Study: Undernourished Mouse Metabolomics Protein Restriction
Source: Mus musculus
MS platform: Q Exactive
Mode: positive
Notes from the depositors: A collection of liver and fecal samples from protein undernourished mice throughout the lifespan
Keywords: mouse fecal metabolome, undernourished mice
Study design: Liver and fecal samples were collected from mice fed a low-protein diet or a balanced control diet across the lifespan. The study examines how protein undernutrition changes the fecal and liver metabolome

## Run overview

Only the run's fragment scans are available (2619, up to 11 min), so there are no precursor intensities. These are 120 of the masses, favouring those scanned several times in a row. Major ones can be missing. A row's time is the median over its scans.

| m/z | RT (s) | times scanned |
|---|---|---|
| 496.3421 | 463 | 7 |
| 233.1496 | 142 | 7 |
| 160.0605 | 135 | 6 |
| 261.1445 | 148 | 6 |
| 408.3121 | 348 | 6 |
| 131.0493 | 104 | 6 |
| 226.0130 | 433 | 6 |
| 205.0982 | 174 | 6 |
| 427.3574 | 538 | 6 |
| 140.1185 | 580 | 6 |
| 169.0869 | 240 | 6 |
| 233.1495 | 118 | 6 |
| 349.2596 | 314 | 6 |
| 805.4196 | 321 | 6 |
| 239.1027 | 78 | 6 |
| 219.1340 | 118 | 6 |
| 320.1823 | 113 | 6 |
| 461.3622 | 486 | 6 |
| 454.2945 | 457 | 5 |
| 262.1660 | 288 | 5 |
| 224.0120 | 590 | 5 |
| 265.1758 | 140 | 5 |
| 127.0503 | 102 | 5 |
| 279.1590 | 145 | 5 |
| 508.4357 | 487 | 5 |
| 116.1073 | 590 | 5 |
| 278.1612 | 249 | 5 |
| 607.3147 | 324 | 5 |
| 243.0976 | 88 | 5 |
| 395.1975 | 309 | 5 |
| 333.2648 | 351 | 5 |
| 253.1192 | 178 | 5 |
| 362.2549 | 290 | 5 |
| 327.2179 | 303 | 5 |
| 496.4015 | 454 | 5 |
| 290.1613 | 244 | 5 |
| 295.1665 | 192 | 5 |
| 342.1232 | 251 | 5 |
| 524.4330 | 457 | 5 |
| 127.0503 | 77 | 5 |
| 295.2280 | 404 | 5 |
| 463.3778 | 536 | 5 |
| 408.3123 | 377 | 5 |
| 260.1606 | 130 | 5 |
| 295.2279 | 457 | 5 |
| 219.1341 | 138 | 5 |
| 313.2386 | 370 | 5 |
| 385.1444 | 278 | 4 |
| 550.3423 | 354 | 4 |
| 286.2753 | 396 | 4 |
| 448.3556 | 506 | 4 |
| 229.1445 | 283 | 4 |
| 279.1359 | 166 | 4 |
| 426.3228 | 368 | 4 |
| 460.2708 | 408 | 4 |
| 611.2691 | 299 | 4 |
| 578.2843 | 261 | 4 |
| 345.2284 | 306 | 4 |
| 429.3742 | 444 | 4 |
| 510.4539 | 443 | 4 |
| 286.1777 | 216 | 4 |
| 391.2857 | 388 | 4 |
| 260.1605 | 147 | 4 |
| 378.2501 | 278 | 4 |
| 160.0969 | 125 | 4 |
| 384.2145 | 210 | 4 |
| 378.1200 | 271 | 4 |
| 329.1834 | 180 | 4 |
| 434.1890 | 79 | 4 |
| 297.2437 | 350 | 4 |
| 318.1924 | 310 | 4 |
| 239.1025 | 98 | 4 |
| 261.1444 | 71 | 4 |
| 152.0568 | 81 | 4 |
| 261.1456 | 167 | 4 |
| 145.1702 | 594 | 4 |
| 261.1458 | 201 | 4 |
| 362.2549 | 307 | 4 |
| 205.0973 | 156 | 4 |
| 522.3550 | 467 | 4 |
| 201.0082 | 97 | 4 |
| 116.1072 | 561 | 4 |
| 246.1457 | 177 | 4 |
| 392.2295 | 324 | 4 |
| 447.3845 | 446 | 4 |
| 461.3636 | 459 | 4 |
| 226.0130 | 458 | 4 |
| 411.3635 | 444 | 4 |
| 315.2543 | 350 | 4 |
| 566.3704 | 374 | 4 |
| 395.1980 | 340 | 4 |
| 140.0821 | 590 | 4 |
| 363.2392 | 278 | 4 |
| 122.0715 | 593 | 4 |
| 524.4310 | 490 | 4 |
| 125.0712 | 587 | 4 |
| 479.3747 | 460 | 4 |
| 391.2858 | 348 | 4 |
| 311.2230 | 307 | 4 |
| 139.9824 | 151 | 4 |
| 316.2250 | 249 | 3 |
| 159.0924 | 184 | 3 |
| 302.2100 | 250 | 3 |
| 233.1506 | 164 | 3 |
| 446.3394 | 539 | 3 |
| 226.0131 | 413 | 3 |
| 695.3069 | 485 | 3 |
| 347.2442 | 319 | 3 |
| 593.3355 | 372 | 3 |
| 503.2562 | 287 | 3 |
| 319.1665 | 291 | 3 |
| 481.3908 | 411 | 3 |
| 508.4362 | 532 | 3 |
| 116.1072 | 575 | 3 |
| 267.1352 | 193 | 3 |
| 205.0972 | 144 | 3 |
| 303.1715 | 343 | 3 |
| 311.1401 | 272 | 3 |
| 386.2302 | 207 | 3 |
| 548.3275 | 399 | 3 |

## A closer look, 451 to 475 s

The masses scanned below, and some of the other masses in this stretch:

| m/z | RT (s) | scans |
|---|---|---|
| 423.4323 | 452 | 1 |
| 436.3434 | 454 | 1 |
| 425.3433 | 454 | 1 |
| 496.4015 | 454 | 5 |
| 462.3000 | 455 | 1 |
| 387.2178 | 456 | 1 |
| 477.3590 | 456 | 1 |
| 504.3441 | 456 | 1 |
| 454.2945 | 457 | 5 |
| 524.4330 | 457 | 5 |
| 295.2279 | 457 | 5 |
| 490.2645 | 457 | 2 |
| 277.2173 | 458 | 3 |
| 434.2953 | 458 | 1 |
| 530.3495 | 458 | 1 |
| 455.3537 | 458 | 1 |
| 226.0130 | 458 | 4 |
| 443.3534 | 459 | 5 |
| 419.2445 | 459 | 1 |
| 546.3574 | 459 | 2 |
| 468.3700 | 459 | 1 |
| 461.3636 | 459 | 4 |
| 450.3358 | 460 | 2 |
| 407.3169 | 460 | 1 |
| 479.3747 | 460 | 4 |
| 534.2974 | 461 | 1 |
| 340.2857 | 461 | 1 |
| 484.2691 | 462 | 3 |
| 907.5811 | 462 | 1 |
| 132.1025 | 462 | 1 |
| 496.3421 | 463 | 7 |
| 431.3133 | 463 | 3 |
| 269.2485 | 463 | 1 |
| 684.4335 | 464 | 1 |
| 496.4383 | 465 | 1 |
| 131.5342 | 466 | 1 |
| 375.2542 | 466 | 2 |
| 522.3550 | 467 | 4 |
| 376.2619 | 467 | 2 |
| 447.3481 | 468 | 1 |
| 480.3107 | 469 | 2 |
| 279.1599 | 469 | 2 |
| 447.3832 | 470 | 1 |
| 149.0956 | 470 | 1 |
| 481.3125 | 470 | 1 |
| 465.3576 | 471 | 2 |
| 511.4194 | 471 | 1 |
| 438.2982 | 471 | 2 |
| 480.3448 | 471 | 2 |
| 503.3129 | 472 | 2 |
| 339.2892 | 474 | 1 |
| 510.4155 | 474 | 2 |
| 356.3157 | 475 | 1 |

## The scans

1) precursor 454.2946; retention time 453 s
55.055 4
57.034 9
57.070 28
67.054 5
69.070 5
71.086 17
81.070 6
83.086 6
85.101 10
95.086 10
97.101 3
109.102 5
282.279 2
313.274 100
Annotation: lysophosphatidylethanolamine; LPE 16:0; C21H44NO7P; [M+H]+.
Fragment ions:
  m/z 313.274 C19H37O3+ (loss of C2H8NO4P)
  m/z 109.102 C8H13+
  m/z 95.086 C7H11+
  m/z 85.101 C6H13+
  m/z 83.086 C6H11+
  m/z 81.070 C6H9+
  m/z 71.086 C5H11+
  m/z 69.070 C5H9+
  m/z 67.054 C5H7+
  m/z 57.070 C4H9+
  m/z 57.034 C3H5O+
  m/z 55.055 C4H7+

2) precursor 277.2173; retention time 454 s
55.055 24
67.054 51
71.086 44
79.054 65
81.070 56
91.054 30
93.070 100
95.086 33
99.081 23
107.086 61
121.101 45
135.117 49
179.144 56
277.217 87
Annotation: Composition C18H29O2+; not identified further.
Fragment ions:
  m/z 277.217 precursor
  m/z 179.144 C12H19O+ (loss of C6H10O)
  m/z 135.117 C10H15+ (loss of C8H14O2)
  m/z 121.101 C9H13+ (loss of C9H16O2)
  m/z 107.086 C8H11+ (loss of C10H18O2)
  m/z 99.081 C6H11O+ (loss of C12H18O)
  m/z 95.086 C7H11+ (loss of C11H18O2)
  m/z 93.070 C7H9+ (loss of C11H20O2)
  m/z 91.054 C7H7+ (loss of C11H22O2)
  m/z 81.070 C6H9+ (loss of C12H20O2)
  m/z 79.054 C6H7+ (loss of C12H22O2)
  m/z 71.086 C5H11+
  m/z 67.054 C5H7+
  m/z 55.055 C4H7+

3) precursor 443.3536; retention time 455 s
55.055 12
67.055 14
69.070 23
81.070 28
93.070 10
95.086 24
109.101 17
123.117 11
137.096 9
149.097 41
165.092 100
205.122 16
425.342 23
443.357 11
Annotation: Composition C29H47O3+; not identified further.
Fragment ions:
  m/z 443.357 precursor
  m/z 425.342 C29H45O2+ (loss of H2O)
  m/z 205.122 C13H17O2+
  m/z 165.092 C10H13O2+
  m/z 149.097 C10H13O+
  m/z 137.096 C9H13O+
  m/z 123.117 C9H15+
  m/z 109.101 C8H13+
  m/z 95.086 C7H11+
  m/z 93.070 C7H9+
  m/z 81.070 C6H9+
  m/z 69.070 C5H9+
  m/z 67.055 C5H7+
  m/z 55.055 C4H7+

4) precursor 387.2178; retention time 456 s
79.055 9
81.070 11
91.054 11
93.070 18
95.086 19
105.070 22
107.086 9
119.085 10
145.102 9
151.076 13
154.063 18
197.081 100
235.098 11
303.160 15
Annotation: Tentative composition C16H36O8P+. This spectrum alone may not be enough to confirm it.
Fragment ions:
  m/z 303.160 C11H28O7P+ (loss of C5H8O)
  m/z 197.081 C10H13O4+
  m/z 151.076 C9H11O2+
  m/z 145.102 C11H13+
  m/z 119.085 C9H11+
  m/z 107.086 C8H11+
  m/z 105.070 C8H9+
  m/z 95.086 C7H11+
  m/z 93.070 C7H9+
  m/z 91.054 C7H7+
  m/z 81.070 C6H9+
  m/z 79.055 C6H7+
Chance of each structure for C16H35O8P [M+H]+:
  bis[2-(2-butoxyethoxy)ethyl] hydrogen phosphate, CCCCOCCOCCOP(=O)(O)OCCOCCOCCCC, p=30%
  other, p=70%

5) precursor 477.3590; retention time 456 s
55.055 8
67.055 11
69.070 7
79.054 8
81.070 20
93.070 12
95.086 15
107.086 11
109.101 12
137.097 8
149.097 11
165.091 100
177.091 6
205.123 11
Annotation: Likely formula C29H48O5 ([M+H]+, ion C29H49O5+). Likely class: Prenol lipids.
Fragment ions:
  m/z 205.123 C13H17O2+
  m/z 177.091 C11H13O2+
  m/z 165.091 C10H13O2+
  m/z 149.097 C10H13O+
  m/z 137.097 C9H13O+
  m/z 109.101 C8H13+
  m/z 107.086 C8H11+
  m/z 95.086 C7H11+
  m/z 93.070 C7H9+
  m/z 81.070 C6H9+
  m/z 79.054 C6H7+
  m/z 69.070 C5H9+
  m/z 67.055 C5H7+
  m/z 55.055 C4H7+

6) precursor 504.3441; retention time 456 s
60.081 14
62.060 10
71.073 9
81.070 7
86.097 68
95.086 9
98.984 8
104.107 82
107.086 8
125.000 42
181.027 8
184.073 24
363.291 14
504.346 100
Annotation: A weak lead: LPC O-16:0, C24H52NO6P, [M+Na]+. A better scan would help confirm this.
Fragment ions:
  m/z 504.346 precursor
  m/z 107.086 C8H11+
  m/z 104.107 C5H14NO+
  m/z 95.086 C7H11+
  m/z 86.097 C5H12N+
  m/z 81.070 C6H9+
  m/z 62.060 C2H8NO+
  m/z 60.081 C3H10N+

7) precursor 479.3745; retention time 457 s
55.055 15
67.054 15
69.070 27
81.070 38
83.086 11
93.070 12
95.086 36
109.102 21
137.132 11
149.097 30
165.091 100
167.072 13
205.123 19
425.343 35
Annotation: Tentatively Cc1c(C)c2c(c(C)c1O)CCC(C)(CCCC(C)CCCC(C)(O)CCC(O)C(C)(C)O)O2 or a related isomer (C29H50O5, [M+H]+).
Fragment ions:
  m/z 425.343 C29H45O2+ (loss of 3 H2O)
  m/z 205.123 C13H17O2+
  m/z 167.072 C9H11O3+
  m/z 165.091 C10H13O2+
  m/z 149.097 C10H13O+
  m/z 137.132 C10H17+
  m/z 109.102 C8H13+
  m/z 95.086 C7H11+
  m/z 93.070 C7H9+
  m/z 83.086 C6H11+
  m/z 81.070 C6H9+
  m/z 69.070 C5H9+
  m/z 67.054 C5H7+
  m/z 55.055 C4H7+
Chance of each structure for C29H50O5 [M+H]+:
  Cc1c(C)c2c(c(C)c1O)CCC(C)(CCCC(C)CCCC(C)(O)CCC(O)C(C)(C)O)O2, p=12%
  CCC(O)C(O)CCC(C)(O)CCCC(C)CCCC1(C)CCc2c(C)c(O)c(C)c(C)c2O1, p=6%
  Cc1c(C)c2c(c(C)c1O)CCC(C)(CCCC(CO)CCCC(CO)CCCC(C)CO)O2, p=4%
  other, p=78%

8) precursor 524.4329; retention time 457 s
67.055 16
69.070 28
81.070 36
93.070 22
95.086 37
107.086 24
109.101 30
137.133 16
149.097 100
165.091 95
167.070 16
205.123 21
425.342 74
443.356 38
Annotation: Likely formula C31H54O5 ([M+NH4]+, ion C31H58NO5+).
Fragment ions:
  m/z 443.356 C29H47O3+
  m/z 425.342 C29H45O2+
  m/z 205.123 C13H17O2+
  m/z 167.070 C9H11O3+
  m/z 165.091 C10H13O2+
  m/z 149.097 C10H13O+
  m/z 137.133 C10H17+
  m/z 109.101 C8H13+
  m/z 107.086 C8H11+
  m/z 95.086 C7H11+
  m/z 93.070 C7H9+
  m/z 81.070 C6H9+
  m/z 69.070 C5H9+
  m/z 67.055 C5H7+

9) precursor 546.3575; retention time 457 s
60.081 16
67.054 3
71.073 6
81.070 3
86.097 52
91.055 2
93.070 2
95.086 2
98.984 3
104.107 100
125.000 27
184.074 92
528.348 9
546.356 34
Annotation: Level 3: LPC 20:3 | C28H52NO7P | [M+H]+.
Fragment ions:
  m/z 546.356 precursor
  m/z 528.348 C28H51NO6P+ (loss of H2O)
  m/z 184.074 C5H15NO4P+
  m/z 125.000 C2H6O4P+
  m/z 104.107 C5H14NO+
  m/z 86.097 C5H12N+
  m/z 60.081 C3H10N+

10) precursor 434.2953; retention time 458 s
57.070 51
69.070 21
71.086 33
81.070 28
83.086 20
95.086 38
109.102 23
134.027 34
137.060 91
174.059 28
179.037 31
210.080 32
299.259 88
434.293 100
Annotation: Likely formula C22H43NO5S ([M+H]+, ion C22H44NO5S+).
Fragment ions:
  m/z 434.293 precursor
  m/z 299.259 C18H35O3+ (loss of C4H9NO2S)
  m/z 210.080 C7H16NO4S+
  m/z 179.037 C6H11O4S+
  m/z 174.059 C7H12NO2S+
  m/z 137.060 C8H9O2+
  m/z 134.027 C4H8NO2S+
  m/z 109.102 C8H13+
  m/z 95.086 C7H11+
  m/z 83.086 C6H11+
  m/z 81.070 C6H9+
  m/z 71.086 C5H11+
  m/z 69.070 C5H9+
  m/z 57.070 C4H9+

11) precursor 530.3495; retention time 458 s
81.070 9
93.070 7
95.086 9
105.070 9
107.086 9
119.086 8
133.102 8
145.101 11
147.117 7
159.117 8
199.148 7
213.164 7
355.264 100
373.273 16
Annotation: Tentatively CC(CCC(=O)O)C1CCC2C3C(O)CC4CC(OC(=O)c5ccccc5)CCC4(C)C3CC(O)C12C or a related isomer (C31H44O6, [M+NH4]+). Likely class: Steroids and steroid derivatives.
Fragment ions:
  m/z 373.273 C24H37O3+ (loss of C7H11NO3)
  m/z 355.264 C24H35O2+ (loss of C7H13NO4)
  m/z 213.164 C16H21+
  m/z 199.148 C15H19+
  m/z 159.117 C12H15+
  m/z 147.117 C11H15+
  m/z 145.101 C11H13+
  m/z 133.102 C10H13+
  m/z 119.086 C9H11+
  m/z 107.086 C8H11+
  m/z 105.070 C8H9+
  m/z 95.086 C7H11+
  m/z 93.070 C7H9+
  m/z 81.070 C6H9+
Chance of each structure for C31H44O6 [M+NH4]+:
  CC(CCC(=O)O)C1CCC2C3C(O)CC4CC(OC(=O)c5ccccc5)CCC4(C)C3CC(O)C12C, p=40%
  CC(CCC(=O)Oc1cccc(C=O)c1)C1CCC2C3C(O)CC4CC(O)CCC4(C)C3CC(O)C12C, p=7%
  CC(CCC(=O)O)C1CCC2C3C(O)CC4CC(O)CCC4(C)C3CC(OC(=O)c3ccccc3)C12C (in silico), p=4%
  other, p=49%

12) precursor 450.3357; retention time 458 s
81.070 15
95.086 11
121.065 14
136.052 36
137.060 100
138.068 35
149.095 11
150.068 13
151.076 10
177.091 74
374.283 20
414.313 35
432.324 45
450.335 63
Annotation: Tentative composition C23H49NO5P+. Another ion of the same compound would help confirm this.
Fragment ions:
  m/z 450.335 precursor
  m/z 432.324 C23H47NO4P+ (loss of H2O)
  m/z 414.313 C23H45NO3P+ (loss of 2 H2O)
  m/z 374.283 C20H41NO3P+ (loss of C3H8O2)
  m/z 177.091 C11H13O2+
  m/z 151.076 C9H11O2+
  m/z 149.095 C10H13O+
  m/z 137.060 C8H9O2+
  m/z 121.065 C8H9O+
  m/z 95.086 C7H11+
  m/z 81.070 C6H9+

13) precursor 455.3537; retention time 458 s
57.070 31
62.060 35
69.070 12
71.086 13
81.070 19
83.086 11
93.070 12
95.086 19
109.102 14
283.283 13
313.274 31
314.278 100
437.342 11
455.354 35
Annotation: Likely formula C30H46O3 ([M+H]+, ion C30H47O3+). A better scan would help confirm this.
Fragment ions:
  m/z 455.354 precursor
  m/z 437.342 C30H45O2+ (loss of H2O)
  m/z 313.274 C19H37O3+ (loss of C11H10)
  m/z 109.102 C8H13+
  m/z 95.086 C7H11+
  m/z 93.070 C7H9+
  m/z 83.086 C6H11+
  m/z 81.070 C6H9+
  m/z 71.086 C5H11+
  m/z 69.070 C5H9+
  m/z 57.070 C4H9+

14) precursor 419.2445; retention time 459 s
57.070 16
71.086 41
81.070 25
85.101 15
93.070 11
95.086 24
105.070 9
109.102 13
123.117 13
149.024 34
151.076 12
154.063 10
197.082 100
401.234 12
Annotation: Tentative composition C24H35O6+.
Fragment ions:
  m/z 401.234 C24H33O5+ (loss of H2O)
  m/z 197.082 C10H13O4+
  m/z 151.076 C9H11O2+
  m/z 149.024 C8H5O3+
  m/z 123.117 C9H15+
  m/z 109.102 C8H13+
  m/z 105.070 C8H9+
  m/z 95.086 C7H11+
  m/z 93.070 C7H9+
  m/z 85.101 C6H13+
  m/z 81.070 C6H9+
  m/z 71.086 C5H11+
  m/z 57.070 C4H9+

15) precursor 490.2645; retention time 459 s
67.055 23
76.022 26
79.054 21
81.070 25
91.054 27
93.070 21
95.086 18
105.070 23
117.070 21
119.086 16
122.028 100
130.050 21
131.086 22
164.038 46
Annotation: Ranked ion formulas (unconfirmed): C27H40NO5S+, score 0.27. Small ions: 131.086 C10H11+, 130.050 C5H8NO3+, 119.086 C9H11+, 117.070 C9H9+, 105.070 C8H9+, 95.086 C7H11+, 93.070 C7H9+, 91.054 C7H7+, 81.070 C6H9+, 79.054 C6H7+, 67.055 C5H7+.

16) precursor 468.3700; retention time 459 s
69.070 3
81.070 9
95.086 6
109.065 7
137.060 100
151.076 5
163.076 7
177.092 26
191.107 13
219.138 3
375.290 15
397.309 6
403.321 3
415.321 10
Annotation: Likely formula C27H46O5 ([M+NH4]+, ion C27H50NO5+).
Fragment ions:
  m/z 415.321 C27H43O3+ (loss of 2 H2O + NH3)
  m/z 397.309 C27H41O2+
  m/z 375.290 C24H39O3+
  m/z 191.107 C12H15O2+
  m/z 177.092 C11H13O2+
  m/z 163.076 C10H11O2+
  m/z 151.076 C9H11O2+
  m/z 137.060 C8H9O2+
  m/z 109.065 C7H9O+
  m/z 95.086 C7H11+
  m/z 81.070 C6H9+

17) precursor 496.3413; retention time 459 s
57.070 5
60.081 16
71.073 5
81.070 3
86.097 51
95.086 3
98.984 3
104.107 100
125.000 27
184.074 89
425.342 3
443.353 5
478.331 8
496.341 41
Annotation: Level 3: LPC 16:0 | C24H50NO7P | [M+H]+.
Fragment ions:
  m/z 496.341 precursor
  m/z 478.331 C24H49NO6P+ (loss of H2O)
  m/z 184.074 C5H15NO4P+
  m/z 125.000 C2H6O4P+
  m/z 104.107 C5H14NO+
  m/z 86.097 C5H12N+
  m/z 60.081 C3H10N+
  m/z 57.070 C4H9+

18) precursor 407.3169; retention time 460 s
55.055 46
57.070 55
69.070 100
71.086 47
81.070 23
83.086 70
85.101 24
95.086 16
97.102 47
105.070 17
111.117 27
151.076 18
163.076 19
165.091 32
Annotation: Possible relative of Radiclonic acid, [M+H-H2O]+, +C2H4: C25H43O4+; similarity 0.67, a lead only. Ranked ion formulas (unconfirmed): C25H43O4+, score 0.54. If C25H43O4+: assigned product ions: 165.091 C10H13O2+, 163.076 C10H11O2+, 151.076 C9H11O2+, 111.117 C8H15+, 105.070 C8H9+, 97.102 C7H13+, 95.086 C7H11+, 85.101 C6H13+, 83.086 C6H11+, 81.070 C6H9+, 71.086 C5H11+, 69.070 C5H9+, 57.070 C4H9+, 55.055 C4H7+.

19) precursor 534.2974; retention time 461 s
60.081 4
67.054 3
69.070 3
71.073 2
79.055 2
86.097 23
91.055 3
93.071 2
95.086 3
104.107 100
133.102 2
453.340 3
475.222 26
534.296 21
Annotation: Elutes with scan 17, and together they fit one molecule, C24H50NO7P, as [M+H]+ there and [M+K]+ here. Probably LPC 16:0, C24H50NO7P, as [M+K]+.
Fragment ions:
  m/z 534.296 precursor
  m/z 475.222 C21H41KO7P+ (loss of C3H9N)
  m/z 104.107 C5H14NO+
  m/z 86.097 C5H12N+
  m/z 60.081 C3H10N+

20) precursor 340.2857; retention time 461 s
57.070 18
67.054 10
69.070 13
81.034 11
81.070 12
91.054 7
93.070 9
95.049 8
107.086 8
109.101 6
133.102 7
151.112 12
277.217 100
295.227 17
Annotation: Likely formula C20H34O3 ([M+NH4]+, ion C20H38NO3+).
Fragment ions:
  m/z 295.227 C18H31O3+ (loss of C2H7N)
  m/z 277.217 C18H29O2+
  m/z 151.112 C10H15O+ (loss of C10H23NO2)
  m/z 133.102 C10H13+
  m/z 109.101 C8H13+
  m/z 107.086 C8H11+
  m/z 95.049 C6H7O+
  m/z 93.070 C7H9+
  m/z 91.054 C7H7+
  m/z 81.070 C6H9+
  m/z 81.034 C5H5O+
  m/z 69.070 C5H9+
  m/z 67.054 C5H7+
  m/z 57.070 C4H9+

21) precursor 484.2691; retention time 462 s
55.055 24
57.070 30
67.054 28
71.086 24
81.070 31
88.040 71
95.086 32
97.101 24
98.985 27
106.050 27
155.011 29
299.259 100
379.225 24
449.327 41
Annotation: A weak lead: LPS 15:0, C21H42NO9P, [M+H]+.
Fragment ions:
  m/z 379.225 C18H36O6P+ (loss of C3H7NO3)
  m/z 299.259 C18H35O3+ (loss of C3H8NO6P)
  m/z 155.011 C3H8O5P+
  m/z 106.050 C3H8NO3+
  m/z 98.985 H4O4P+
  m/z 97.101 C7H13+
  m/z 95.086 C7H11+
  m/z 88.040 C3H6NO2+
  m/z 81.070 C6H9+
  m/z 71.086 C5H11+
  m/z 67.054 C5H7+
  m/z 57.070 C4H9+
  m/z 55.055 C4H7+

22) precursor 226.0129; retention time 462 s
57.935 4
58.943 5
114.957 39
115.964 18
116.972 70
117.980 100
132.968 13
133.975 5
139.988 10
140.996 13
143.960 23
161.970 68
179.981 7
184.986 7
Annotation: Reads as inorganic or metal-containing ion.

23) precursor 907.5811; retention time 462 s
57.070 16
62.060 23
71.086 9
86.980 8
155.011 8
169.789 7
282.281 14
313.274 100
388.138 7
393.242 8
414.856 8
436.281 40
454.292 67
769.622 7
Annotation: Composition C42H89N2O14P2+; not identified further.
Fragment ions:
  m/z 313.274 C19H37O3+
  m/z 282.281 C18H36NO+
  m/z 155.011 C3H8O5P+
  m/z 71.086 C5H11+
  m/z 62.060 C2H8NO+
  m/z 57.070 C4H9+

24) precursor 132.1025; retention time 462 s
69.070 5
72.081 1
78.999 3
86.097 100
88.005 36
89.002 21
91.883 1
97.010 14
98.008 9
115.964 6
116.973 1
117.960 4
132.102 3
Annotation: Likely formula C6H13NO2 ([M+H]+, ion C6H14NO2+).
Fragment ions:
  m/z 132.102 precursor
  m/z 86.097 C5H12N+ (loss of CH2O2)
  m/z 69.070 C5H9+ (loss of CH5NO2)
Chance of each structure for C6H13NO2 [M+H]+:
  Leucine, CC(C)CC(N)C(=O)O, p=7%
  Isoleucine, CCC(C)C(N)C(=O)O, p=6%
  Norleucine, CCCCC(N)C(=O)O, p=4%
  other, p=83%

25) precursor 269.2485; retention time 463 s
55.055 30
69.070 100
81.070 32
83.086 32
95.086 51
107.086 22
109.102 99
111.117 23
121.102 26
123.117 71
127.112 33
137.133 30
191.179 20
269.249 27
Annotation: Likely formula C17H32O2 ([M+H]+, ion C17H33O2+).
Fragment ions:
  m/z 269.249 precursor
  m/z 191.179 C14H23+
  m/z 137.133 C10H17+ (loss of C7H16O2)
  m/z 127.112 C8H15O+ (loss of C9H18O)
  m/z 123.117 C9H15+ (loss of C8H18O2)
  m/z 121.102 C9H13+
  m/z 111.117 C8H15+ (loss of C9H18O2)
  m/z 109.102 C8H13+ (loss of C9H20O2)
  m/z 107.086 C8H11+
  m/z 95.086 C7H11+ (loss of C10H22O2)
  m/z 83.086 C6H11+ (loss of C11H22O2)
  m/z 81.070 C6H9+ (loss of C11H24O2)
  m/z 69.070 C5H9+
  m/z 55.055 C4H7+
Chance of each structure for C17H32O2 [M+H]+:
  CC(O)CC1C(C)(O)CCC2C(C)(C)CCCC21C, p=16%
  other, p=84%

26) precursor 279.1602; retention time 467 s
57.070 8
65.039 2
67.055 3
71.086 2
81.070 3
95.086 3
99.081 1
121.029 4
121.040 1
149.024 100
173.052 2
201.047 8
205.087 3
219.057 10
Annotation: Neutral formula C16H22O4 ([M+H]+); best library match Dibutyl phthalate, SMILES C(C)CCOC(=O)c1ccccc1C(=O)OCCCC. Ambiguous: O=C1CCC2(CC1)OOC1(O2)C2CC3CC(C2)CC1C3 fits too.
Fragment ions:
  m/z 149.024 C8H5O3+ (loss of C8H18O)
  m/z 121.029 C7H5O2+ (loss of C9H18O2)
  m/z 65.039 C5H5+
  m/z 57.070 C4H9+

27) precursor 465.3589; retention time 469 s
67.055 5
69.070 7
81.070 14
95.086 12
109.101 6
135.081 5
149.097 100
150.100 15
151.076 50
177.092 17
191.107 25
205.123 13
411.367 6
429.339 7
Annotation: Likely formula C28H48O5 ([M+H]+, ion C28H49O5+).
Fragment ions:
  m/z 429.339 C28H45O3+ (loss of 2 H2O)
  m/z 205.123 C13H17O2+
  m/z 191.107 C12H15O2+
  m/z 177.092 C11H13O2+
  m/z 151.076 C9H11O2+
  m/z 149.097 C10H13O+
  m/z 135.081 C9H11O+
  m/z 109.101 C8H13+
  m/z 95.086 C7H11+
  m/z 81.070 C6H9+
  m/z 69.070 C5H9+
  m/z 67.055 C5H7+
Chance of each structure for C28H48O5 [M+H]+:
  Cc1c(O)cc2c(c1C)OC(C)(CCCC(C)CCCC(C)(O)CCC(O)C(C)(C)O)CC2 (in silico), p=13%
  Cc1cc(O)c(C)c(CCC(C)(O)CCCC(C)CCCC(C)CCCC(C)C(=O)O)c1O (in silico), p=3%
  other, p=84%

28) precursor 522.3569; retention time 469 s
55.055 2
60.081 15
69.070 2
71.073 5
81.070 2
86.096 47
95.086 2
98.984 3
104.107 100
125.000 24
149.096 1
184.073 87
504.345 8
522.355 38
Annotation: Lipid: LPC 18:1 (C26H52NO7P, [M+H]+).
Fragment ions:
  m/z 522.355 precursor
  m/z 504.345 C26H51NO6P+ (loss of H2O)
  m/z 184.073 C5H15NO4P+
  m/z 125.000 C2H6O4P+
  m/z 104.107 C5H14NO+
  m/z 86.096 C5H12N+
  m/z 60.081 C3H10N+

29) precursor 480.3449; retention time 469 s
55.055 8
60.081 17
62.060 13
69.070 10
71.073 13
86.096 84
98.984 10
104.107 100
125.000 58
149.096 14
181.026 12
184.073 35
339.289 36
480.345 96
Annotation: C24H50NO6P, [M+H]+: LPC O-16:1 or an isomer (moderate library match). Double-bond position and branching are not determined.
Fragment ions:
  m/z 480.345 precursor
  m/z 339.289 C21H39O3+
  m/z 184.073 C5H15NO4P+
  m/z 181.026 C5H10O5P+
  m/z 125.000 C2H6O4P+
  m/z 104.107 C5H14NO+
  m/z 98.984 H4O4P+
  m/z 86.096 C5H12N+
  m/z 69.070 C5H9+
  m/z 60.081 C3H10N+

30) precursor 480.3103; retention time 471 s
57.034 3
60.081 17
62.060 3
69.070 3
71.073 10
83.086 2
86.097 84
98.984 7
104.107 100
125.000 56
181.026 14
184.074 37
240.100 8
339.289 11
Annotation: Composition C23H47NO7P+; not identified further.
Fragment ions:
  m/z 339.289 C21H39O3+ (loss of C2H8NO4P)
  m/z 240.100 C8H19NO5P+
  m/z 184.074 C5H15NO4P+
  m/z 181.026 C5H10O5P+
  m/z 125.000 C2H6O4P+
  m/z 104.107 C5H14NO+
  m/z 98.984 H4O4P+
  m/z 86.097 C5H12N+
  m/z 60.081 C3H10N+

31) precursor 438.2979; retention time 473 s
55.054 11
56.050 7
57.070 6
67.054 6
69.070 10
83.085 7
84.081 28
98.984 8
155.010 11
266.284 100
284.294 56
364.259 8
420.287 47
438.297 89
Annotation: [M+H]+ of C21H44NO6P. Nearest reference: LPE O-16:1; the fit is partial. Double-bond position and branching are not determined.
Fragment ions:
  m/z 438.297 precursor
  m/z 420.287 C21H43NO5P+ (loss of H2O)
  m/z 364.259 C18H39NO4P+ (loss of C3H6O2)
  m/z 284.294 C18H38NO+ (loss of C3H7O5P)
  m/z 266.284 C18H36N+ (loss of C3H9O6P)
  m/z 155.010 C3H8O5P+
  m/z 98.984 H4O4P+
  m/z 84.081 C5H10N+
  m/z 83.085 C6H11+

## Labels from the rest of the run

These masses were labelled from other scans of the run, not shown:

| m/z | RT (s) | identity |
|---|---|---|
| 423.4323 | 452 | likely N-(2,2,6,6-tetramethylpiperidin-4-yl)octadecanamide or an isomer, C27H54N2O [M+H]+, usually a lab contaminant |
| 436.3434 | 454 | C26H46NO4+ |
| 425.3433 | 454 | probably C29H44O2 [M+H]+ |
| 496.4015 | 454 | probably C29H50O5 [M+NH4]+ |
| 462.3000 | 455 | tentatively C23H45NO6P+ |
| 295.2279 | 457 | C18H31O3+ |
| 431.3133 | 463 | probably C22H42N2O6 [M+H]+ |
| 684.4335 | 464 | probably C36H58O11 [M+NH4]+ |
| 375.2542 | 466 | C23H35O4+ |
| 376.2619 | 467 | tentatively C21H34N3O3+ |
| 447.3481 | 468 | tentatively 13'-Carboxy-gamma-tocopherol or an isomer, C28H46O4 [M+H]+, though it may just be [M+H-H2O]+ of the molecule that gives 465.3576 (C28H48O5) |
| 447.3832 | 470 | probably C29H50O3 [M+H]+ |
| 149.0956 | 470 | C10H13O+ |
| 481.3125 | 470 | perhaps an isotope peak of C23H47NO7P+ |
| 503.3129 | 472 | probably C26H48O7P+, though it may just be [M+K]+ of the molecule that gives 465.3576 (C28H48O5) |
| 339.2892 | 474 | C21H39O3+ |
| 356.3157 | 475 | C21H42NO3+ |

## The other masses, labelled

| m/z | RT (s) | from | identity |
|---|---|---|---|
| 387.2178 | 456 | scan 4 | tentatively C16H36O8P+ |
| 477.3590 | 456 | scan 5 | probably C29H48O5 [M+H]+ |
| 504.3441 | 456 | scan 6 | tentatively LPC O-16:0, C24H52NO6P [M+Na]+ |
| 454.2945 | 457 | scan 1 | LPE 16:0, C21H44NO7P [M+H]+ |
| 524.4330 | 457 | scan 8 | probably C31H54O5 [M+NH4]+ |
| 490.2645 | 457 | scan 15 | unlabelled |
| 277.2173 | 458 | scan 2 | C18H29O2+ |
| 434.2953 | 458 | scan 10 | probably C22H43NO5S [M+H]+ |
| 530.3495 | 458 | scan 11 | tentatively CC(CCC(=O)O)C1CCC2C3C(O)CC4CC(OC(=O)c5ccccc5)CCC4(C)C3CC(O)C12C or an isomer, C31H44O6 [M+NH4]+ |
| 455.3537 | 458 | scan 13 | probably C30H46O3 [M+H]+ |
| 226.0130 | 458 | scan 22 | probably an inorganic or metal-containing ion |
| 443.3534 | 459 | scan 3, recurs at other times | C29H47O3+ (perhaps background, or a peak's tail) |
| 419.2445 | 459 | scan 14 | tentatively C24H35O6+ |
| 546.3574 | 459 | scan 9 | LPC 20:3, C28H52NO7P [M+H]+ |
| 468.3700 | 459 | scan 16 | probably C27H46O5 [M+NH4]+ |
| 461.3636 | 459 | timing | probably [M+H-H2O]+ of the molecule that gives 479.3747 (C29H50O5) |
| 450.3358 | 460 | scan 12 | tentatively C23H49NO5P+ |
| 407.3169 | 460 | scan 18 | unlabelled |
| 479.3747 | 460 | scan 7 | tentatively Cc1c(C)c2c(c(C)c1O)CCC(C)(CCCC(C)CCCC(C)(O)CCC(O)C(C)(C)O)O2 or an isomer, C29H50O5 [M+H]+ |
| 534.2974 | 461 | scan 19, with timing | probably [M+K]+ of the molecule that gives 496.3421 (LPC 16:0) |
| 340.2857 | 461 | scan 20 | probably C20H34O3 [M+NH4]+ |
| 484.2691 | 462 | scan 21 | tentatively LPS 15:0, C21H42NO9P [M+H]+ |
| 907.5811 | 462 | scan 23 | C42H89N2O14P2+ |
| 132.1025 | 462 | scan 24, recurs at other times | probably C6H13NO2 [M+H]+ (perhaps background, or a peak's tail) |
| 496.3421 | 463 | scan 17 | LPC 16:0, C24H50NO7P [M+H]+ |
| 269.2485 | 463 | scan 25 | probably C17H32O2 [M+H]+ |
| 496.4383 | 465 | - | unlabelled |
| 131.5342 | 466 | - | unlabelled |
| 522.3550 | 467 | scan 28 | LPC 18:1, C26H52NO7P [M+H]+ |
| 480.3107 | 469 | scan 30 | C23H47NO7P+ |
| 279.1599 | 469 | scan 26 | putatively Dibutyl phthalate or an isomer, C16H22O4 [M+H]+, usually a lab contaminant |
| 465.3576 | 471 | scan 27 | probably C28H48O5 [M+H]+ |
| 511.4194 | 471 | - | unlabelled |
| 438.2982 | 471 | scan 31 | tentatively LPE O-16:1 or an isomer, C21H44NO6P [M+H]+ |
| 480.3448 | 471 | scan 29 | tentatively LPC O-16:1 or an isomer, C24H50NO6P [M+H]+ |
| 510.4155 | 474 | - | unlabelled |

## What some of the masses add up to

- At 460 s, 2 masses probably come from one molecule, tentatively Cc1c(C)c2c(c(C)c1O)CCC(C)(CCCC(C)CCCC(C)(O)CCC(O)C(C)(C)O)O2 or an isomer (C29H50O5): 479.3747 [M+H]+ and 461.3636 [M+H-H2O]+.
- At 463 s, 2 masses probably come from one molecule, LPC 16:0 (C24H50NO7P): 496.3421 [M+H]+ and 534.2974 [M+K]+.